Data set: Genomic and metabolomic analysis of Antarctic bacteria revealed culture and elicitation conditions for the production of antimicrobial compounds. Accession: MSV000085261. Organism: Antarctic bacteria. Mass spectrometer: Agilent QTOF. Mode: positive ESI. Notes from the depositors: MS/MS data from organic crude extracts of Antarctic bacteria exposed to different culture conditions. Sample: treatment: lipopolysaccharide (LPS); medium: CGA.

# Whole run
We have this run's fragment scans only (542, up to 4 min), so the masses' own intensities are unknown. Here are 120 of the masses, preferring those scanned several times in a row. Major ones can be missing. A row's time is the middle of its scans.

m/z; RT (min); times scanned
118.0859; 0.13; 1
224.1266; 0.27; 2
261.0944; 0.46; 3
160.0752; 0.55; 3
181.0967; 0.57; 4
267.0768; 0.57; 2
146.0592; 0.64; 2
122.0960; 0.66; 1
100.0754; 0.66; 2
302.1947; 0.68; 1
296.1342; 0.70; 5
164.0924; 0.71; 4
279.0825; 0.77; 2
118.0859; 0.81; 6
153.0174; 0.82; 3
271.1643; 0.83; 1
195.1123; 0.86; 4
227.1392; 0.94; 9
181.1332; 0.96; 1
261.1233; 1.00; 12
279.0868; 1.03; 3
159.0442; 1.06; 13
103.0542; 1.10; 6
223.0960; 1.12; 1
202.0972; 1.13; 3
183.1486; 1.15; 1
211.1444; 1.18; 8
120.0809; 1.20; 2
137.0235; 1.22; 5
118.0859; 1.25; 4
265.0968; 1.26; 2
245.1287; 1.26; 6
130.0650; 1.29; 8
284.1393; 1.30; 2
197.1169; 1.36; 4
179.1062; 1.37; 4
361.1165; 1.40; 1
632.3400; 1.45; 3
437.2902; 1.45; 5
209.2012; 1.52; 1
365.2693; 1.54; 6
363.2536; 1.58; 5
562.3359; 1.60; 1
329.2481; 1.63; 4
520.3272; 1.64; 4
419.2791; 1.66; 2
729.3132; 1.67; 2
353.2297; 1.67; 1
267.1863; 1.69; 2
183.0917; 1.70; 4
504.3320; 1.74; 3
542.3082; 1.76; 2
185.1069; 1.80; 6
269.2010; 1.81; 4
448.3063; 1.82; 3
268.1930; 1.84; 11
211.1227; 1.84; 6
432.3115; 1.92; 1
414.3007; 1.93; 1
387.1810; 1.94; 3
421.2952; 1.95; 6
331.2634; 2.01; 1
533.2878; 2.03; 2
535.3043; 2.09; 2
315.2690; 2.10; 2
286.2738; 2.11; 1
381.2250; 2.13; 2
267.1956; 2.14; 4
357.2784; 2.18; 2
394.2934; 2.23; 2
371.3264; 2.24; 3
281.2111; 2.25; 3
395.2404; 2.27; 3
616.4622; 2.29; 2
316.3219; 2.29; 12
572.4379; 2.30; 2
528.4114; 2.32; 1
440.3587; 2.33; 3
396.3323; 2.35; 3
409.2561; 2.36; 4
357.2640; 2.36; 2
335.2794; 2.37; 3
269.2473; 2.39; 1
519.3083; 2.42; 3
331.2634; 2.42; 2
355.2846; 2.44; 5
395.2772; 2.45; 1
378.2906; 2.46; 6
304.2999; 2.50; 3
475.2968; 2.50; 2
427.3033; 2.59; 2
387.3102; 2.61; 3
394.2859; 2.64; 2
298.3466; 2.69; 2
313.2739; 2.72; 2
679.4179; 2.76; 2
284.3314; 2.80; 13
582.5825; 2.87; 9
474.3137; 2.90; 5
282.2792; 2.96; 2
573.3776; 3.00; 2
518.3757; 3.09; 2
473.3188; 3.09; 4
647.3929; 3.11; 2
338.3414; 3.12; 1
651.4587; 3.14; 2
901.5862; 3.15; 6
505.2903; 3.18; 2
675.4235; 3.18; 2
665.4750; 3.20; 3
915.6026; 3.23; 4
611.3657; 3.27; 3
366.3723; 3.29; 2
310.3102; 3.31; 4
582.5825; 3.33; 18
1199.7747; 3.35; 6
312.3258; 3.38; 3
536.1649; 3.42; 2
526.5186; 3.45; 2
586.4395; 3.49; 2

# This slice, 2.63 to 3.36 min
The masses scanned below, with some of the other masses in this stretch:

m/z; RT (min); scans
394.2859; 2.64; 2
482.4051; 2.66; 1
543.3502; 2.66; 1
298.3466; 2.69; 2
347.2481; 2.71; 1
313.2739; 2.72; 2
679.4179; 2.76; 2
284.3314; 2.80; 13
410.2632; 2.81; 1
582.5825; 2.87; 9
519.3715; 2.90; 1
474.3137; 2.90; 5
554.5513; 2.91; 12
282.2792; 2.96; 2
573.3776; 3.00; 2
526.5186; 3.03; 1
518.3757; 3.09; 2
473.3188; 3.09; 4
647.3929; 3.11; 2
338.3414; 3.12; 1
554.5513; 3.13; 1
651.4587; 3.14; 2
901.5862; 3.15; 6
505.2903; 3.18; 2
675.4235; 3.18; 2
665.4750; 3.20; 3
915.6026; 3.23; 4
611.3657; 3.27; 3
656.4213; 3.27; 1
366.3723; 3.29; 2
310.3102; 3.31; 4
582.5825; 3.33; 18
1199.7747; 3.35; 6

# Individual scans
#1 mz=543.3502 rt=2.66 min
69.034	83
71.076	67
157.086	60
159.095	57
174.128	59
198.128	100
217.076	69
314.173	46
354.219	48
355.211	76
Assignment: By mass alone: 174.128 C12H16N+, 69.034 C4H5O+. Formula: undetermined. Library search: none.

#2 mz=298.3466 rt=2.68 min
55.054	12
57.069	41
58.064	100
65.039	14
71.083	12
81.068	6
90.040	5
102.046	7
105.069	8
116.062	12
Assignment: The ion is C20H44N+. (p = 0.98).
Annotated peaks: 55.054 C4H7+; 57.069 C4H9+; 58.064 C3H8N+

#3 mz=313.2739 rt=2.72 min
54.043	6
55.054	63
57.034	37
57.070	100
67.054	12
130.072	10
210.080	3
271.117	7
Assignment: The ion is C19H37O3+. (p = 1.00).
Possible structures for C19H36O3 [M+H]+ (probability): Glycidyl Palmitate, CCCCCCCCCCCCCCCC(=O)OCC1CO1 0.09; none of these 0.91
Annotated peaks: 55.054 C4H7+; 57.034 C3H5O+; 57.070 C4H9+; 67.054 C5H7+

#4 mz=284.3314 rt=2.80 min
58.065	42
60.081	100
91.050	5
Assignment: The ion is C19H42N+. (p = 1.00).
Annotated peaks: 58.065 C3H8N+; 60.081 C3H10N+

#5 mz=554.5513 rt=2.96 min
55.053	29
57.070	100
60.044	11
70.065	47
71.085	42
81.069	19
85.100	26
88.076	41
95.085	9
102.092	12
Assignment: Best ion formula, uncertain: C35H72NO3+. (p = 0.88).
Annotated peaks: 55.053 C4H7+; 57.070 C4H9+; 71.085 C5H11+; 81.069 C6H9+; 85.100 C6H13+; 95.085 C7H11+

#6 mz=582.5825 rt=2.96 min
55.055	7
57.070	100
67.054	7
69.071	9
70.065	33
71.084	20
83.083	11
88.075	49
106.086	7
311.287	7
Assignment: Formula candidates: C37H76NO3+ 0.63. Top candidate: [M+H]+ of C37H75NO3. If C37H76NO3+: fragments: 106.086 C4H12NO2+, 88.075 C4H10NO+, 71.084 C5H11+, 70.065 C4H8N+, 69.071 C5H9+, 67.054 C5H7+, 57.070 C4H9+, 55.055 C4H7+. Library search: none.

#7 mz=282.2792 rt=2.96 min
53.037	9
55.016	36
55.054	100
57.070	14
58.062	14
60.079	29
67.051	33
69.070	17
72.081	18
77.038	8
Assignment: The ion is C18H36NO+. May be an in-source fragment. (p = 1.00).
Annotated peaks: 53.037 C4H5+; 55.016 C3H3O+; 55.054 C4H7+; 57.070 C4H9+; 60.079 C3H10N+; 69.070 C5H9+; 72.081 C4H10N+; 77.038 C6H5+

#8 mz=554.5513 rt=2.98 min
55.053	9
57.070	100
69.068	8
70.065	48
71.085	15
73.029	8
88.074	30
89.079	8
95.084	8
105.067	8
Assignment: Best ion formula, uncertain: C35H72NO3+. (p = 0.88).
Annotated peaks: 55.053 C4H7+; 57.070 C4H9+; 69.068 C5H9+; 71.085 C5H11+; 73.029 C3H5O2+; 95.084 C7H11+

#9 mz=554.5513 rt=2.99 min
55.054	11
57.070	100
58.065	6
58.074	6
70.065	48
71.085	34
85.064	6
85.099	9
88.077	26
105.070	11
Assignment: Best ion formula, uncertain: C35H72NO3+. (p = 0.88).
Annotated peaks: 55.054 C4H7+; 57.070 C4H9+; 71.085 C5H11+; 85.064 C5H9O+; 105.070 C8H9+

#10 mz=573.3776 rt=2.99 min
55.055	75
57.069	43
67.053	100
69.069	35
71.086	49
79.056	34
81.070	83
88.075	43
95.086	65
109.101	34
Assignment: Best ion formula, uncertain: C34H53O7+. (p = 0.55).
Annotated peaks: 55.055 C4H7+; 57.069 C4H9+; 67.053 C5H7+; 69.069 C5H9+; 71.086 C5H11+; 81.070 C6H9+; 95.086 C7H11+; 109.101 C8H13+

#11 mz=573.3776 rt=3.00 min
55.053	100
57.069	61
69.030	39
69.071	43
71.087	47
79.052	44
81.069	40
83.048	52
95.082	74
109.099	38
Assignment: Best ion formula, uncertain: C34H53O7+. Much of the strong signal is not assigned to this ion.

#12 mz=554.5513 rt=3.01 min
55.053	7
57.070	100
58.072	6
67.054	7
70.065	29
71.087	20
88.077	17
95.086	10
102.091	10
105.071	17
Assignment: Best ion formula, uncertain: C35H72NO3+. (p = 0.88).
Annotated peaks: 55.053 C4H7+; 57.070 C4H9+; 67.054 C5H7+; 95.086 C7H11+; 105.071 C8H9+

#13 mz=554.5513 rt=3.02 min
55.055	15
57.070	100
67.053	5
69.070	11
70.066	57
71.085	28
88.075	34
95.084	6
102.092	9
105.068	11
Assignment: Best ion formula, uncertain: C35H72NO3+. (p = 0.88).
Annotated peaks: 55.055 C4H7+; 57.070 C4H9+; 67.053 C5H7+; 69.070 C5H9+; 71.085 C5H11+; 95.084 C7H11+; 105.068 C8H9+

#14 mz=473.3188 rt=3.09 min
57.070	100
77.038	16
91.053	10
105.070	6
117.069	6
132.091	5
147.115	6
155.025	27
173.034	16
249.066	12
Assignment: Ion C29H46O3P+, likely [M+H]+ of C29H45O3P; structure open. (p = 0.96). Likely class: Benzene and substituted derivatives.
Annotated peaks: 57.070 C4H9+; 77.038 C6H5+; 91.053 C7H7+; 105.070 C8H9+; 117.069 C9H9+; 147.115 C11H15+; 173.034 C7H10O3P+; 249.066 C13H14O3P+

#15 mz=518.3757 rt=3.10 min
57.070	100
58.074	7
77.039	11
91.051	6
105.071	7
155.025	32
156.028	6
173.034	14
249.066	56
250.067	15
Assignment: Ion C31H53NO3P+, likely [M+NH4]+ of C31H49O3P; structure open. (p = 0.86).
Annotated peaks: 57.070 C4H9+; 77.039 C6H5+; 105.071 C8H9+; 249.066 C13H14O3P+

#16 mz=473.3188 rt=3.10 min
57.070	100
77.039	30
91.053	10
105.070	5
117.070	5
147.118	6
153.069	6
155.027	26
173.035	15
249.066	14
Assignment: The ion is C29H46O3P+. (p = 0.98).
Annotated peaks: 57.070 C4H9+; 77.039 C6H5+; 91.053 C7H7+; 105.070 C8H9+; 117.070 C9H9+; 147.118 C11H15+; 153.069 C12H9+; 173.035 C7H10O3P+; 249.066 C13H14O3P+

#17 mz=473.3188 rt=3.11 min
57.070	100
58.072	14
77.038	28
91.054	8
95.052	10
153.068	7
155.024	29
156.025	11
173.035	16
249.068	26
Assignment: The ion is C29H46O3P+. (p = 0.98).
Annotated peaks: 57.070 C4H9+; 77.038 C6H5+; 91.054 C7H7+; 153.068 C5H14O3P+; 173.035 C7H10O3P+

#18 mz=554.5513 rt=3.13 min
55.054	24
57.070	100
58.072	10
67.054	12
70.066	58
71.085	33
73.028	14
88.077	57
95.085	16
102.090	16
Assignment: Best ion formula, uncertain: C35H72NO3+. (p = 0.88).
Annotated peaks: 55.054 C4H7+; 57.070 C4H9+; 67.054 C5H7+; 71.085 C5H11+; 73.028 C3H5O2+; 95.085 C7H11+

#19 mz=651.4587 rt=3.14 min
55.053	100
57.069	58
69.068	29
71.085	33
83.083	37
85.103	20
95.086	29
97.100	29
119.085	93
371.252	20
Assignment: By mass alone: 119.085 C9H11+, 97.100 C7H13+, 95.086 C7H11+, 71.085 C5H11+, 69.068 C5H9+, 57.069 C4H9+, 55.053 C4H7+. Formula: undetermined. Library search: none.

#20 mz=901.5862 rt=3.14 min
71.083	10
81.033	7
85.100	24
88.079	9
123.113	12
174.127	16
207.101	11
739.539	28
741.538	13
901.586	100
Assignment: Precursor loses C6H10O5 to 739.539. By mass alone: 85.100 C6H13+. Formula: undetermined. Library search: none.

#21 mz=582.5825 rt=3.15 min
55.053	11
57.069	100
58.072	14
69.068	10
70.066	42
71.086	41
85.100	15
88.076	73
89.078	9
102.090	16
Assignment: Formula candidates: C37H76NO3+ 0.64. Top candidate: [M+H]+ of C37H75NO3. If C37H76NO3+: fragment formulas: 102.090 C5H12NO+, 88.076 C4H10NO+, 85.100 C6H13+, 71.086 C5H11+, 70.066 C4H8N+, 69.068 C5H9+, 57.069 C4H9+, 55.053 C4H7+. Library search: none.

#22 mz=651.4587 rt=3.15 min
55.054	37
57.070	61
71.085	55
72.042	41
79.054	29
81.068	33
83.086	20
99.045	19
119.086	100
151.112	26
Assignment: By mass alone: 151.112 C10H15O+, 119.086 C9H11+, 83.086 C6H11+, 79.054 C6H7+, 71.085 C5H11+, 57.070 C4H9+, 55.054 C4H7+. Formula: undetermined. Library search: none.

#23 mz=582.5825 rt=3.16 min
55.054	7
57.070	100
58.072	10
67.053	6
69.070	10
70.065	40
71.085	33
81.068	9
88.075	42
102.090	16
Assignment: Formula candidates: C37H76NO3+ 0.61. Top candidate: [M+H]+ of C37H75NO3. If C37H76NO3+: fragments: 102.090 C5H12NO+, 88.075 C4H10NO+, 81.068 C6H9+, 71.085 C5H11+, 70.065 C4H8N+, 69.070 C5H9+, 67.053 C5H7+, 57.070 C4H9+, 55.054 C4H7+. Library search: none.

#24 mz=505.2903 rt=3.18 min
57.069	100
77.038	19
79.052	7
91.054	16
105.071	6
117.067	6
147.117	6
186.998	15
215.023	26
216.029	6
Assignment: Best ion formula, uncertain: C29H46O3PS+. (p = 0.82).
Possible structures for C29H45O3PS [M+H]+ (probability): CSP(=O)(Oc1ccc(C(C)(C)C)cc1C(C)(C)C)Oc1ccc(C(C)(C)C)cc1C(C)(C)C (in silico) 0.15; none of these 0.85
Annotated peaks: 57.069 C4H9+; 77.038 C6H5+; 91.054 C7H7+; 105.071 C8H9+; 147.117 C11H15+

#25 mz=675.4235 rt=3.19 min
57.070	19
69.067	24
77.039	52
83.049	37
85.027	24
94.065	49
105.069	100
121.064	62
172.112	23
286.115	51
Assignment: By mass alone: 94.065 C6H8N+, 77.039 C6H5+, 57.070 C4H9+. Formula: undetermined. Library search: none.

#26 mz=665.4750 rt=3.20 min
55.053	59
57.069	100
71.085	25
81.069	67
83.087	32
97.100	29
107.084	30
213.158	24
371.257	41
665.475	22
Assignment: By mass alone: 97.100 C7H13+, 83.087 C6H11+, 71.085 C5H11+, 57.069 C4H9+, 55.053 C4H7+. Formula: undetermined. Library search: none.

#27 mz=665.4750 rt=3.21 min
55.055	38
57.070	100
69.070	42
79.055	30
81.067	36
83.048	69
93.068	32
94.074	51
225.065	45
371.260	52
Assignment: Best ion formula, uncertain: C42H65O6+. (p = 0.60).
Annotated peaks: 55.055 C4H7+; 57.070 C4H9+; 69.070 C5H9+; 79.055 C6H7+; 83.048 C5H7O+; 371.260 C24H35O3+

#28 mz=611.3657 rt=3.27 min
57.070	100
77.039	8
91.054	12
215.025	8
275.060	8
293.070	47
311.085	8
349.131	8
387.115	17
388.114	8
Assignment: Ion C40H52O3P+, likely [M+H]+ of C40H51O3P; structure open. (p = 0.95). Likely class: Benzene and substituted derivatives.
Possible structures for C40H51O3P [M+H]+ (probability): CC(C)(C)c1ccc(OP(=O)(Oc2ccc(C(C)(C)C)cc2C(C)(C)C)c2ccc(-c3ccccc3)cc2)c(C(C)(C)C)c1 0.07; CC(C)(C)c1ccc(OP(Oc2ccccc2-c2ccccc2)Oc2ccc(C(C)(C)C)cc2C(C)(C)C)c(C(C)(C)C)c1 (in silico) 0.05; CC(C)(C)c1ccc(OP(Oc2ccc(-c3ccccc3)cc2)Oc2ccc(C(C)(C)C)cc2C(C)(C)C)c(C(C)(C)C)c1 (in silico) 0.03; none of these 0.85
Annotated peaks: 57.070 C4H9+; 77.039 C6H5+; 91.054 C7H7+; 387.115 C24H20O3P+

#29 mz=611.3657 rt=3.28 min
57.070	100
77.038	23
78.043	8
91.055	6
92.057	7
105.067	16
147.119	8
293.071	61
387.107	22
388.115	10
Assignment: Ion C40H52O3P+, likely [M+H]+ of C40H51O3P; structure open. (p = 0.95).
Possible structures for C40H51O3P [M+H]+ (probability): CC(C)(C)c1ccc(OP(=O)(Oc2ccc(C(C)(C)C)cc2C(C)(C)C)c2ccc(-c3ccccc3)cc2)c(C(C)(C)C)c1 0.07; CC(C)(C)c1ccc(OP(Oc2ccccc2-c2ccccc2)Oc2ccc(C(C)(C)C)cc2C(C)(C)C)c(C(C)(C)C)c1 (in silico) 0.05; CC(C)(C)c1ccc(OP(Oc2ccc(-c3ccccc3)cc2)Oc2ccc(C(C)(C)C)cc2C(C)(C)C)c(C(C)(C)C)c1 (in silico) 0.03; none of these 0.85
Annotated peaks: 57.070 C4H9+; 77.038 C6H5+; 91.055 C7H7+

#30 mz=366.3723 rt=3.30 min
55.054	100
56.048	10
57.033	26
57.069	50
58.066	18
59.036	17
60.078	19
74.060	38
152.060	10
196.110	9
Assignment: Ion C24H48NO+; neutral C24H47NO, RDBE 2; structure open.
Annotated peaks: 55.054 C4H7+; 56.048 C3H6N+; 57.033 C3H5O+; 57.069 C4H9+; 58.066 C3H8N+; 74.060 C3H8NO+

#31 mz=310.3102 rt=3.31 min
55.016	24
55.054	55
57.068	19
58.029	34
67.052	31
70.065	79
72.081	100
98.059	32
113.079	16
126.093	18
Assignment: [M+H]+ of C20H39NO; a weak lead is 1-Hexadecanoylpyrrolidine, CCCCCCCCCCCCCCCC(=O)N1CCCC1 or something close to it. (p = 0.58).
Annotated peaks: 55.054 C4H7+; 58.029 C2H4NO+; 70.065 C4H8N+; 72.081 C4H10N+; 98.059 C5H8NO+

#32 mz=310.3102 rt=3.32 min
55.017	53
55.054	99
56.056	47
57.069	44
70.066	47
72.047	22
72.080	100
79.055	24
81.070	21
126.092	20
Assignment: [M+H]+ of C20H39NO; a weak lead is 1-Hexadecanoylpyrrolidine, CCCCCCCCCCCCCCCC(=O)N1CCCC1 or something close to it. (p = 0.57).
Annotated peaks: 55.017 C3H3O+; 55.054 C4H7+; 57.069 C4H9+; 70.066 C4H8N+; 72.080 C4H10N+; 79.055 C6H7+; 81.070 C6H9+; 126.092 C7H12NO+

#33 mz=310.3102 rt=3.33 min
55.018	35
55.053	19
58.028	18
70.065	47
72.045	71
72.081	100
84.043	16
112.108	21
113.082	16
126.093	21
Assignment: [M+H]+ of C20H39NO; a weak lead is 1-Hexadecanoylpyrrolidine, CCCCCCCCCCCCCCCC(=O)N1CCCC1 or something close to it. (p = 0.56).
Annotated peaks: 55.018 C3H3O+; 55.053 C4H7+; 58.028 C2H4NO+; 70.065 C4H8N+; 72.045 C3H6NO+; 72.081 C4H10N+; 84.043 C4H6NO+

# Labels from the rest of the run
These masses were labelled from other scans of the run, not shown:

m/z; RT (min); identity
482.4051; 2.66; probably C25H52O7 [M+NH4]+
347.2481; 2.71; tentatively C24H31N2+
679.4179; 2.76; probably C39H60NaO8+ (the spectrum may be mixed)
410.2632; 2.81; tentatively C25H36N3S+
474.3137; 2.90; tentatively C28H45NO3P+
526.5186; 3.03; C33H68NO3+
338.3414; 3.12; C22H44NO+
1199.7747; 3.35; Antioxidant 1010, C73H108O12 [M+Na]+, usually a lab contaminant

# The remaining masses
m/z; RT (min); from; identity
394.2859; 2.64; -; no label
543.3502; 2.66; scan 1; no label
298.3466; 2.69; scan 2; C20H44N+
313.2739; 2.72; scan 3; C19H37O3+
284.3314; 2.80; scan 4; C19H42N+
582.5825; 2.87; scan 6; no label
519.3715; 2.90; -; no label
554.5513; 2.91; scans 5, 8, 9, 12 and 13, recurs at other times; tentatively C35H72NO3+ (perhaps background, or a peak's tail)
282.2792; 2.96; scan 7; C18H36NO+
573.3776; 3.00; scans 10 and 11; tentatively C34H53O7+
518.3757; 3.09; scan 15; probably C31H49O3P [M+NH4]+
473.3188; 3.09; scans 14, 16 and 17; probably C29H45O3P [M+H]+
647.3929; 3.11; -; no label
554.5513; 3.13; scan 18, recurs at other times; tentatively C35H72NO3+ (perhaps background, or a peak's tail)
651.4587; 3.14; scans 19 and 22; no label
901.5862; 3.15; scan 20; no label
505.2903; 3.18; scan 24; tentatively C29H46O3PS+
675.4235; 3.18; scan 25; no label
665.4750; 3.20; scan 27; tentatively C42H65O6+
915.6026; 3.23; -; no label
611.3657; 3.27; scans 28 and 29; probably C40H51O3P [M+H]+
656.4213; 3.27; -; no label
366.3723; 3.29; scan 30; C24H48NO+
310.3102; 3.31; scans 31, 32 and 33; tentatively 1-Hexadecanoylpyrrolidine or an isomer, C20H39NO [M+H]+
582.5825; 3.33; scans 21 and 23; no label